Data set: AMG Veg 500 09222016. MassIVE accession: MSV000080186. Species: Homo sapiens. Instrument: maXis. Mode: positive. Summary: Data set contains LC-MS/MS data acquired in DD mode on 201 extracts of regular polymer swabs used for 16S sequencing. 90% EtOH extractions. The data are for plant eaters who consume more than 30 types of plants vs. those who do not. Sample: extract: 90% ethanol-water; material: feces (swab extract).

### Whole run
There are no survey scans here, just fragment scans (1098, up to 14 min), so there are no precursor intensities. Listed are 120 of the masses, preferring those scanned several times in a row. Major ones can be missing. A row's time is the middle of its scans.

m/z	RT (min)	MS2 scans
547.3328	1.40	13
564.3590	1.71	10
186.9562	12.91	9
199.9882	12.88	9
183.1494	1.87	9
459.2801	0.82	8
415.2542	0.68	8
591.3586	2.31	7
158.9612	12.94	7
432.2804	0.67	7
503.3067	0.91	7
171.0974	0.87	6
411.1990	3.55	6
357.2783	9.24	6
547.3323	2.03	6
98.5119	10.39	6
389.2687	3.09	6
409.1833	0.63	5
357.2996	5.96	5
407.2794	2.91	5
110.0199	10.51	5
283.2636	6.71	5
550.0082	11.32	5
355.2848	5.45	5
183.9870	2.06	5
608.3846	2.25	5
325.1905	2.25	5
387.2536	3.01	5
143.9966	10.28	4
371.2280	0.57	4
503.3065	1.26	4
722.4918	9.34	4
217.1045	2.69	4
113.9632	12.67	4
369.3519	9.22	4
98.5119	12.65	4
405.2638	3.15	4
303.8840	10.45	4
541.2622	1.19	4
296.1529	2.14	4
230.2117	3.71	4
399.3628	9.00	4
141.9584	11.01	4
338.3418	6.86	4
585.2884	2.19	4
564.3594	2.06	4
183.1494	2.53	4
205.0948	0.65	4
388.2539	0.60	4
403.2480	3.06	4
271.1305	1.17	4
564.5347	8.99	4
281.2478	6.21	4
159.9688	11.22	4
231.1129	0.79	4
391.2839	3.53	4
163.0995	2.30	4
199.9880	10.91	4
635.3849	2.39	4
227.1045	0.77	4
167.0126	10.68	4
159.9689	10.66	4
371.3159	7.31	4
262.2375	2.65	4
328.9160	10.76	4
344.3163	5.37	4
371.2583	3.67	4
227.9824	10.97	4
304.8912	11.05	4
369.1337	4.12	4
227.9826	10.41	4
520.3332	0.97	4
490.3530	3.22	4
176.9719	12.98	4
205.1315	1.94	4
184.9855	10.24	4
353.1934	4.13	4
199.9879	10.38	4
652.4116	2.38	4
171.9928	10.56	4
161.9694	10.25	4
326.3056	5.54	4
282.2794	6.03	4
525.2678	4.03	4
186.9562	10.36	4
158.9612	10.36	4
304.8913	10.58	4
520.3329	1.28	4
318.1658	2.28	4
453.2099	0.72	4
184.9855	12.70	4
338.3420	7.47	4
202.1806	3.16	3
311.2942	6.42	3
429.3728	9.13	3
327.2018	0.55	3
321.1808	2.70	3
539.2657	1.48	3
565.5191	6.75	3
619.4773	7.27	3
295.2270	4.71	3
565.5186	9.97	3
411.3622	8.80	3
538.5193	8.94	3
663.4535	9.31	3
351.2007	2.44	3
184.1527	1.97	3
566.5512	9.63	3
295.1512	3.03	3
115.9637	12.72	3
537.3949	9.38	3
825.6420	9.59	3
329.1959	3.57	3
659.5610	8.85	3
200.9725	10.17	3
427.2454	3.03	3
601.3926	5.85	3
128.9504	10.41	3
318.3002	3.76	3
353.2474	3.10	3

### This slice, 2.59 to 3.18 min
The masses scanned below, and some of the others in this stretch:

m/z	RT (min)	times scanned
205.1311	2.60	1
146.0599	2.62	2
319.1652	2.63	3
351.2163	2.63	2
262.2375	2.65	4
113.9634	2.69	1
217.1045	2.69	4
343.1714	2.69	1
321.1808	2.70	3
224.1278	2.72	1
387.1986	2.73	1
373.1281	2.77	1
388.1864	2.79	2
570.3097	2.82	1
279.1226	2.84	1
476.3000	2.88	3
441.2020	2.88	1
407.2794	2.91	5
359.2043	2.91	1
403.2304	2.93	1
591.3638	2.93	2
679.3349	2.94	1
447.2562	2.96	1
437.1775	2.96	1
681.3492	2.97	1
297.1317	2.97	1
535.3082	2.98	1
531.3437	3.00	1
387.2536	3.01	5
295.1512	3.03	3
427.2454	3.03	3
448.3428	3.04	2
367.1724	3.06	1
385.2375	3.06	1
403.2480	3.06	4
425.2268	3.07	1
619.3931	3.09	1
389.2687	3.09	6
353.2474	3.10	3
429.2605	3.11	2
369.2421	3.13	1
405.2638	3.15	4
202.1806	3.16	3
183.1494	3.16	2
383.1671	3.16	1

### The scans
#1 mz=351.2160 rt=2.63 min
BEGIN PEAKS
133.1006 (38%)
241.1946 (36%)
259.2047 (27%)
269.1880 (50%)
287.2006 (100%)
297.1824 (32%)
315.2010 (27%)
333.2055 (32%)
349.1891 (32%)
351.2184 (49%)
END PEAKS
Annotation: The ion is C20H31O5+.

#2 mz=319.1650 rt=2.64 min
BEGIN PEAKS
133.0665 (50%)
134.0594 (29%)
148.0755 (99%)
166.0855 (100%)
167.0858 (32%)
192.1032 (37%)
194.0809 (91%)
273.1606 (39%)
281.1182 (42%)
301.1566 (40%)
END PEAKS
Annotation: C17H23N2O4+; most likely C17H22N2O4 as [M+H]+. No structure assigned.

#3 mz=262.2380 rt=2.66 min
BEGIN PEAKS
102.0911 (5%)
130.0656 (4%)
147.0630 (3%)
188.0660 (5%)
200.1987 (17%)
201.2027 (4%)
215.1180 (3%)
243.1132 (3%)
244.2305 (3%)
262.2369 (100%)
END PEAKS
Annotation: The ion is C14H32NO3+. This scan alone may not settle the call.

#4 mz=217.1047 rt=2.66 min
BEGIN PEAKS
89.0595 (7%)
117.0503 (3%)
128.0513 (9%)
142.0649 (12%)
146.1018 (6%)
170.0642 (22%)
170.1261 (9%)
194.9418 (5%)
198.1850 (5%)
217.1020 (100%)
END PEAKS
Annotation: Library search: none. Formula: undetermined. Small ions: 89.0595 C4H9O2+. Often a marker: 89.0595 (polyethylene glycol unit); isomers are possible.

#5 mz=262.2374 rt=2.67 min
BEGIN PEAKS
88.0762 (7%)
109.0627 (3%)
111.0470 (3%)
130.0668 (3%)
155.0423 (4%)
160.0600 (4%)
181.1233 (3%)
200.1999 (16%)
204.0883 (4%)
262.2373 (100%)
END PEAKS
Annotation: Ion formula probably C14H32NO3+.

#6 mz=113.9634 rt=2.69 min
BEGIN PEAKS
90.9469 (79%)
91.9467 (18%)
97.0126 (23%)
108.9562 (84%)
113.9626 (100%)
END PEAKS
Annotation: Reads as inorganic or metal-containing ion.

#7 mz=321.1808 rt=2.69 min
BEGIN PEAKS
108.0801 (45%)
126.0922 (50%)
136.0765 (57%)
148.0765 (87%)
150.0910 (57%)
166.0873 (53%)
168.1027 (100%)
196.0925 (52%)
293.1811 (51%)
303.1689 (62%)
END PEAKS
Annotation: C17H25N2O4+; most likely C17H24N2O4 as [M+H]+. No structure assigned. This scan alone may not settle the call.
Fragment ions:
  m/z 108.0801 C7H10N+
  m/z 126.0922 C7H12NO+
  m/z 136.0765 C8H10NO+
  m/z 148.0765 C9H10NO+
  m/z 150.0910 C9H12NO+
  m/z 168.1027 C9H14NO2+
  m/z 303.1689 C17H23N2O3+ loss of H2O

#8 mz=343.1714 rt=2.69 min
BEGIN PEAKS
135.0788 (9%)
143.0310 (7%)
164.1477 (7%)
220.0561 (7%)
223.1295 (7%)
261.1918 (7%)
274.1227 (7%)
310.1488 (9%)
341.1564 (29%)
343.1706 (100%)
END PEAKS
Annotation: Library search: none. Formula: undetermined.

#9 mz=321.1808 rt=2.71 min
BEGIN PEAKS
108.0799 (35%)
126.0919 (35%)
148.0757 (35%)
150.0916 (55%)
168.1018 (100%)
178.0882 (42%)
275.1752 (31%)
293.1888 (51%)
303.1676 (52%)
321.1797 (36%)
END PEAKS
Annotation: C17H25N2O4+; most likely C17H24N2O4 as [M+H]+. No structure assigned. This scan alone may not settle the call.
Fragment ions:
  m/z 108.0799 C7H10N+
  m/z 126.0919 C7H12NO+
  m/z 148.0757 C9H10NO+
  m/z 150.0916 C9H12NO+
  m/z 168.1018 C9H14NO2+
  m/z 275.1752 C16H23N2O2+ loss of CH2O2
  m/z 321.1797 C17H25N2O4+ precursor

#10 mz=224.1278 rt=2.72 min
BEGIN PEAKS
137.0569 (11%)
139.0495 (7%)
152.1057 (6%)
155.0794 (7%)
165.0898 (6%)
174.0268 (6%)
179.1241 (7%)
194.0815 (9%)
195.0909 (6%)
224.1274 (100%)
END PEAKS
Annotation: Ion formula probably C12H18NO3+. This scan alone may not settle the call.

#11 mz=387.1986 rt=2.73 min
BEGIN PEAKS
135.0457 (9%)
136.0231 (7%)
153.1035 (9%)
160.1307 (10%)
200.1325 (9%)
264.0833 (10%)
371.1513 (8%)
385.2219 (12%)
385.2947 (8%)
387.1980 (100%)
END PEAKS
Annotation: The ion is C17H32NaO8+. This ion alone may not settle the call.

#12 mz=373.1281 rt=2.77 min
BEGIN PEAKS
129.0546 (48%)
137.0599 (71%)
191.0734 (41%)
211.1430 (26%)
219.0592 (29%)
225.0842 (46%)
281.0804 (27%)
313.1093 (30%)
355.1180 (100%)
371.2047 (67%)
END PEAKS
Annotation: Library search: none. Formula: undetermined. Mass differences fit H2O to 355.1180. Small ions: 129.0546 C6H9O3+.

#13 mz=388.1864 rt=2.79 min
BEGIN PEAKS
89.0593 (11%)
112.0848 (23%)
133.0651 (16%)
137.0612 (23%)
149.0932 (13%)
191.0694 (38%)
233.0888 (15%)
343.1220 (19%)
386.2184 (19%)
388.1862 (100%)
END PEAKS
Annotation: Ion formula probably C20H26N3O5+.

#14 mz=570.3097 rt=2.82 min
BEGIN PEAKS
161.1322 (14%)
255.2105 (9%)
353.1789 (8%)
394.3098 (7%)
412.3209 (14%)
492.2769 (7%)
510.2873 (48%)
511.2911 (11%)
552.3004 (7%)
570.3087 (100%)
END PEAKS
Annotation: C29H48NO8S+; most likely C29H47NO8S as [M+H]+. No structure assigned. Likely class: Steroids and steroid derivatives.
Fragment ions:
  m/z 161.1322 C12H17+
  m/z 255.2105 C19H27+
  m/z 353.1789 C19H29O4S+
  m/z 394.3098 C27H40NO+
  m/z 412.3209 C27H42NO2+
  m/z 492.2769 C27H42NO5S+ loss of C2H6O3
  m/z 510.2873 C27H44NO6S+ loss of C2H4O2
  m/z 552.3004 C29H46NO7S+ loss of H2O
  m/z 570.3087 C29H48NO8S+ precursor

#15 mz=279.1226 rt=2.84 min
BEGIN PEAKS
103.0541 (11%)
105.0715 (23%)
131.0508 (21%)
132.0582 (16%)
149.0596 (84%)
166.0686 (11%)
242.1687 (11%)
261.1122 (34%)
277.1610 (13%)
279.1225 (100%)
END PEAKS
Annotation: The ion is C15H19O5+.

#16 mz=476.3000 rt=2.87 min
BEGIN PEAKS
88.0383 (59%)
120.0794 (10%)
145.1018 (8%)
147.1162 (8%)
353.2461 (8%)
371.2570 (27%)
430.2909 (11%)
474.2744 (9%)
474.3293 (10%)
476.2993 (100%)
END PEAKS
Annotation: Ion formula probably C27H42NO6+.
Fragment ions:
  m/z 88.0383 C3H6NO2+
  m/z 145.1018 C11H13+
  m/z 147.1162 C11H15+
  m/z 353.2461 C24H33O2+
  m/z 371.2570 C24H35O3+
  m/z 476.2993 C27H42NO6+ precursor

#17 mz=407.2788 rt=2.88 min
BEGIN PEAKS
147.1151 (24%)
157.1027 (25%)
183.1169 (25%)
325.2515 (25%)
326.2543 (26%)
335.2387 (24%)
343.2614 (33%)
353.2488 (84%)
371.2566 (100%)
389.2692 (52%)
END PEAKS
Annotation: The ion is C24H39O5+. Likely class: Steroids and steroid derivatives.
Fragment ions:
  m/z 183.1169 C14H15+
  m/z 325.2515 C23H33O+
  m/z 343.2614 C23H35O2+ loss of CH2O2 + H2O
  m/z 353.2488 C24H33O2+ loss of 3 H2O
  m/z 371.2566 C24H35O3+ loss of 2 H2O
  m/z 389.2692 C24H37O4+ loss of H2O
Chance of each structure for C24H38O5 [M+H]+:
  3-alpha-7-beta-12-keto, CC(CCC(=O)O)C1CCC2C3C(O)CC4CC(O)CCC4(C)C3CC(=O)C12C (0.07)
  3alpha,12beta-Dihydroxy-11-oxo-5beta-cholan-24-oic Acid, CC(CCC(=O)O)C1CCC2C3CCC4CC(O)CCC4(C)C3C(=O)C(O)C12C (0.06)
  none of these (0.87)

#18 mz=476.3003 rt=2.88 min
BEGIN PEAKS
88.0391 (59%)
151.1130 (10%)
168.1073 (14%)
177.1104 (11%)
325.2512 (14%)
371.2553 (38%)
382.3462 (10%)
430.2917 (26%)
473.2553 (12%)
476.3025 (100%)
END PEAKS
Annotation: Ion formula probably C27H42NO6+.

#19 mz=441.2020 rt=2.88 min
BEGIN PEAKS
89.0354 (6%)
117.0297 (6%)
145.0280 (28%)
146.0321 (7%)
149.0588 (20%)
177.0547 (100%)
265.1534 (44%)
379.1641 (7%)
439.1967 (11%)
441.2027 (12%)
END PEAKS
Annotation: Likely Diferuloyl putrescine, COc1cc(C=CC(=O)NCCCCNC(=O)C=Cc2ccc(O)c(OC)c2)ccc1O (C24H28N2O6, [M+H]+). Likely class: Cinnamic acids and derivatives.
Fragment ions:
  m/z 89.0354 C2H5N2O2+
  m/z 117.0297 C3H5N2O3+
  m/z 145.0280 C9H5O2+
  m/z 149.0588 C9H9O2+ (*C=Cc1ccc(O)c(OC)c1)
  m/z 177.0547 C10H9O3+ feruloyl acylium
  m/z 265.1534 C14H21N2O3+ (*NCCCCNC(=O)C=Cc1ccc(O)c(OC)c1)
  m/z 379.1641 C22H23N2O4+ loss of C2H6O2
  m/z 441.2027 C24H29N2O6+ precursor
Chance of each structure for C24H28N2O6 [M+H]+:
  Diferuloyl putrescine, COc1cc(C=CC(=O)NCCCCNC(=O)C=Cc2ccc(O)c(OC)c2)ccc1O (0.80)
  none of these (0.20)

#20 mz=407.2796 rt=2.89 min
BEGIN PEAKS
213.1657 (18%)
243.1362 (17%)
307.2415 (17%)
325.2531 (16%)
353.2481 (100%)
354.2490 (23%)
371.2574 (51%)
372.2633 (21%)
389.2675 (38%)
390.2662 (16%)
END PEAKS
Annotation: Tentatively 3-alpha-7-beta-12-keto, CC(CCC(=O)O)C1CCC2C3C(O)CC4CC(O)CCC4(C)C3CC(=O)C12C (C24H38O5, [M+H]+). Likely class: Steroids and steroid derivatives.
Fragment ions:
  m/z 307.2415 C23H31+
  m/z 325.2531 C23H33O+
  m/z 353.2481 C24H33O2+ loss of 3 H2O
  m/z 371.2574 C24H35O3+ loss of 2 H2O
  m/z 389.2675 C24H37O4+ loss of H2O
Chance of each structure for C24H38O5 [M+H]+:
  3-alpha-7-beta-12-keto, CC(CCC(=O)O)C1CCC2C3C(O)CC4CC(O)CCC4(C)C3CC(=O)C12C (0.55)
  3alpha,12beta-Dihydroxy-11-oxo-5beta-cholan-24-oic Acid, CC(CCC(=O)O)C1CCC2C3CCC4CC(O)CCC4(C)C3C(=O)C(O)C12C (0.05)
  CC(CCC(=O)O)C1CC(=O)C2C3CCC4CC(O)CCC4(C)C3CC(O)C12C (0.04)
  none of these (0.36)

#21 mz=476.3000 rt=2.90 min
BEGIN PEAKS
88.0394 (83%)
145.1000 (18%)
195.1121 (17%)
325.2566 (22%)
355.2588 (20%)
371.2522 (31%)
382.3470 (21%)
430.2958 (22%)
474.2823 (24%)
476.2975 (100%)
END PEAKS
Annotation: Ion formula probably C27H42NO6+.

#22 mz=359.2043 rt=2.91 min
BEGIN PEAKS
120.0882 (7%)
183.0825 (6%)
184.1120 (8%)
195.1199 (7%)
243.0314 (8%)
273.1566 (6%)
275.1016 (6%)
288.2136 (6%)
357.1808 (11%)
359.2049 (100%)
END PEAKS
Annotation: Ion formula probably C22H31O2S+. This scan alone may not settle the call.

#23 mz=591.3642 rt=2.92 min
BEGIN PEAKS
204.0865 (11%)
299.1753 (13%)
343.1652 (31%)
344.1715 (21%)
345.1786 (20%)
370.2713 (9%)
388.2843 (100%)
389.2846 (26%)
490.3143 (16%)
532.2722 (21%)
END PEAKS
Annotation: Ion formula probably C32H51N2O8+.
Fragment ions:
  m/z 204.0865 C8H14NO5+
  m/z 299.1753 C18H23N2O2+
  m/z 343.1652 C19H23N2O4+
  m/z 344.1715 C16H26NO7+
  m/z 345.1786 C16H27NO7+•
  m/z 388.2843 C24H38NO3+
  m/z 490.3143 C28H44NO6+

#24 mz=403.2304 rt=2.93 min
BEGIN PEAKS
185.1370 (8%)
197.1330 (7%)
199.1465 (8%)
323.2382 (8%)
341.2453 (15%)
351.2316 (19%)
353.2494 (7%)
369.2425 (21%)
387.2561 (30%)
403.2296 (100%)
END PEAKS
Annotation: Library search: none. Formula: undetermined. Mass differences fit H2S to 369.2425.

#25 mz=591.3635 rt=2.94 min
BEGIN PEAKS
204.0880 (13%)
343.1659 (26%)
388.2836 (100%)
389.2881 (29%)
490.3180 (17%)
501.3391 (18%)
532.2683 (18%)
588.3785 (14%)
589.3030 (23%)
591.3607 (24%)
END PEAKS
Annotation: Ion formula probably C32H51N2O8+.
Fragment ions:
  m/z 343.1659 C19H23N2O4+
  m/z 388.2836 C24H38NO3+
  m/z 591.3607 C32H51N2O8+ precursor

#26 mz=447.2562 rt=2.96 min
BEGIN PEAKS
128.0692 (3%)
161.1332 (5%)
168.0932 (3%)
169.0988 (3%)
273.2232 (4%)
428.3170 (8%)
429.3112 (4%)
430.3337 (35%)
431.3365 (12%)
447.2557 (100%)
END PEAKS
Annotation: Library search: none. Formula: undetermined. Small ions: 161.1332 C12H17+.

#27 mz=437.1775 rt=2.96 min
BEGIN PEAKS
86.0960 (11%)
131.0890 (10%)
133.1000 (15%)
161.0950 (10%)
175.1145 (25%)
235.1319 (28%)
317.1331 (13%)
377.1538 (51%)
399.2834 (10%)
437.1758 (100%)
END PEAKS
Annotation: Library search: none. Formula: undetermined. Small ions: 86.0960 C5H12N+. Often a marker: 86.0960 (leucine or isoleucine immonium); isomers are possible.

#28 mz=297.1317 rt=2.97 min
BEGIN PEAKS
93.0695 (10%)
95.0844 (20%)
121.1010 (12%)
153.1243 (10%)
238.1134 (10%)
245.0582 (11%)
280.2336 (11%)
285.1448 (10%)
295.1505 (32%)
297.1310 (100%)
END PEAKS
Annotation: The ion is C13H22NaO6+. This scan alone may not settle the call.

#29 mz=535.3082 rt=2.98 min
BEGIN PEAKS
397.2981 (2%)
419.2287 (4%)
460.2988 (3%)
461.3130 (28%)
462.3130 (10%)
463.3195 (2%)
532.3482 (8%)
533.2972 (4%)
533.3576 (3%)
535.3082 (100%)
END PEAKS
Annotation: The ion is C24H48NaO11+. This ion alone may not settle the call.

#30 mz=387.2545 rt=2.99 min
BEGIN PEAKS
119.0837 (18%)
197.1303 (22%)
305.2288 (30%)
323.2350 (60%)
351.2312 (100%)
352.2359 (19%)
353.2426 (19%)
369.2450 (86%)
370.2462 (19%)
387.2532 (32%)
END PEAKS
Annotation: The ion is C24H35O4+. This scan alone may not settle the call.

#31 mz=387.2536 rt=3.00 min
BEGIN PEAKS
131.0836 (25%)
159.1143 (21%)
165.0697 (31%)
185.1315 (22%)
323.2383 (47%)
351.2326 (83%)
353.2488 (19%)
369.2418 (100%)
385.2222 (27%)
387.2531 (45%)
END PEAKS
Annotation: The ion is C24H35O4+.

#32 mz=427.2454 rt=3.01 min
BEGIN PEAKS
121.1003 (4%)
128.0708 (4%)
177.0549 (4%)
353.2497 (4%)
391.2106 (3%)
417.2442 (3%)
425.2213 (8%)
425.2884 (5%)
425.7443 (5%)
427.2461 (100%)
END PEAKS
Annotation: The ion is C24H36NaO5+. This ion alone may not settle the call.

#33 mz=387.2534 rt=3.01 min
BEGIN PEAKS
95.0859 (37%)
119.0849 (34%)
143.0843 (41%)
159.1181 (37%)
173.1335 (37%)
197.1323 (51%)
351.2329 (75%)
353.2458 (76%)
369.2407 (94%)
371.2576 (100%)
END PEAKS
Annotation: The ion is C24H35O4+.

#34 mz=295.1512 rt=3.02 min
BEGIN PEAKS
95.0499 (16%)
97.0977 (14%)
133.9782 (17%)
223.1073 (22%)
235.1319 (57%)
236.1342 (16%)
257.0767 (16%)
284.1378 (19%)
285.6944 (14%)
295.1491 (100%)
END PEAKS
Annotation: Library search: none. Formula: undetermined.

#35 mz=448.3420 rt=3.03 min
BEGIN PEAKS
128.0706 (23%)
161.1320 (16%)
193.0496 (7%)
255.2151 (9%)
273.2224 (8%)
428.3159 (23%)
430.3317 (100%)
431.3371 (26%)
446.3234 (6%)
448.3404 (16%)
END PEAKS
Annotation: The ion is C27H46NO4+. Likely class: Steroids and steroid derivatives.
Fragment ions:
  m/z 128.0706 C6H10NO2+
  m/z 161.1320 C12H17+
  m/z 193.0496 C10H9O4+
  m/z 273.2224 C19H29O+
  m/z 430.3317 C27H44NO3+ loss of H2O
  m/z 448.3404 C27H46NO4+ precursor

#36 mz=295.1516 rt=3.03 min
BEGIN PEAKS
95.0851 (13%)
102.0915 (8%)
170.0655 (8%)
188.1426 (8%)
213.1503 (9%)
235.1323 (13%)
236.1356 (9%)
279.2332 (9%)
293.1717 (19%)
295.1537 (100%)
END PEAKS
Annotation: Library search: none. Formula: undetermined. Small ions: 102.0915 C5H12NO+, 95.0851 C7H11+.

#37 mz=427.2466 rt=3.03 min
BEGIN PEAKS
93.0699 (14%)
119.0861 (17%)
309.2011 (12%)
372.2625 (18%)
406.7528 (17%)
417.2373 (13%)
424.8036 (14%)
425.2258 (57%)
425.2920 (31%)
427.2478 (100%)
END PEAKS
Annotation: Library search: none. Formula: undetermined. Small ions: 119.0861 C9H11+, 93.0699 C7H9+.

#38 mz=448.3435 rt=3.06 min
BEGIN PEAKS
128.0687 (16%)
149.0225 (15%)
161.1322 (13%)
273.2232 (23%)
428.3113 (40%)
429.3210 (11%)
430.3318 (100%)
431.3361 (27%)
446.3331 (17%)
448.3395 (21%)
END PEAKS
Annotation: Ion formula probably C27H46NO4+.

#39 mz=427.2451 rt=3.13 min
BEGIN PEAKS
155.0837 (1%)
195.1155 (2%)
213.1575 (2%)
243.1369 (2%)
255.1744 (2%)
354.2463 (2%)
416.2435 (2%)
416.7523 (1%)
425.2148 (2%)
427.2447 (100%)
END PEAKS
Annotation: The ion is C24H36NaO5+. This ion alone may not settle the call.

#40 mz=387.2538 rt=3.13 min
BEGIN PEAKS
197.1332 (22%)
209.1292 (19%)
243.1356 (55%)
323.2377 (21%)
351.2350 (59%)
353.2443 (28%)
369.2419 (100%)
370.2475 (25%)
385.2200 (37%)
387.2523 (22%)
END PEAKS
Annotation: The ion is C24H35O4+.

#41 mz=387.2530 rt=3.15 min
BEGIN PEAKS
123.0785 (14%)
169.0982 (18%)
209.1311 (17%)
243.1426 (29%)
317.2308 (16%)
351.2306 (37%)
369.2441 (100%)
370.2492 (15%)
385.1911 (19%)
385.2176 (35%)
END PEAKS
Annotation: C24H35O4+; most likely C24H34O4 as [M+H]+. No structure assigned.

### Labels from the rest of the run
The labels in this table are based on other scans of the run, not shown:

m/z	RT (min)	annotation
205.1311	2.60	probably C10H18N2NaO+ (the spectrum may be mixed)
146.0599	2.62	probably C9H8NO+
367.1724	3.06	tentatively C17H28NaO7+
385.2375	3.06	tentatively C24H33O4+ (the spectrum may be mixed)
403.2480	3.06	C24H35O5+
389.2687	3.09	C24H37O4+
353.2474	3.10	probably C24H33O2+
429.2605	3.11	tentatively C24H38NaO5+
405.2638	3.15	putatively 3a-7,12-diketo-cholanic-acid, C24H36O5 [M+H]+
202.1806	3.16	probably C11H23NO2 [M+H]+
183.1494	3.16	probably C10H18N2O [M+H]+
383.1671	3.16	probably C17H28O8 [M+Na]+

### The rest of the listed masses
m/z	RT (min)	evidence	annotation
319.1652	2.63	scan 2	probably C17H22N2O4 [M+H]+
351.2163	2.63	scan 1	probably C20H31O5+
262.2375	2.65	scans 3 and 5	probably C14H32NO3+
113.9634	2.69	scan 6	probably an inorganic or metal-containing ion
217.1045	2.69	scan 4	no label
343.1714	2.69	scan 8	no label
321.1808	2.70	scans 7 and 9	probably C17H24N2O4 [M+H]+
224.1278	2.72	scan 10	tentatively C12H18NO3+
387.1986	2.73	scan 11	probably C17H32NaO8+
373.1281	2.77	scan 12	no label
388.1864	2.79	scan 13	tentatively C20H26N3O5+
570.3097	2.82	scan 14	probably C29H47NO8S [M+H]+
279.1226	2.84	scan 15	probably C15H19O5+
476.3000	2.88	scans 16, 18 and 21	tentatively C27H42NO6+
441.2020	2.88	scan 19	likely Diferuloyl putrescine, C24H28N2O6 [M+H]+
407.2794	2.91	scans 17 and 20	tentatively 3-alpha-7-beta-12-keto, C24H38O5 [M+H]+
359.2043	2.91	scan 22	tentatively C22H31O2S+
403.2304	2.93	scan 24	no label
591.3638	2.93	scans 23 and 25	tentatively C32H51N2O8+
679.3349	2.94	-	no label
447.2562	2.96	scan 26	no label
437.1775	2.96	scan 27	no label
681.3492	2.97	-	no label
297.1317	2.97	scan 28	probably C13H22NaO6+
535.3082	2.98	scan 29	probably C24H48NaO11+
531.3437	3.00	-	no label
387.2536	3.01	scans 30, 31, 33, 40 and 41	probably C24H34O4 [M+H]+
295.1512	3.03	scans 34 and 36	no label
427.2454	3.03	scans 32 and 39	probably C24H36NaO5+
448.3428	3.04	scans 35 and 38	C27H46NO4+
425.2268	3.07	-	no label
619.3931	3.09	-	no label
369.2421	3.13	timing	probably [M+H-2H2O]+ of the molecule that gives 405.2638 (putatively 3a-7,12-diketo-cholanic-acid)

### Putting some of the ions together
- At 3.15 min, 2 masses probably come from one molecule, putatively 3a-7,12-diketo-cholanic-acid (C24H36O5): 405.2638 [M+H]+ and 369.2421 [M+H-2H2O]+.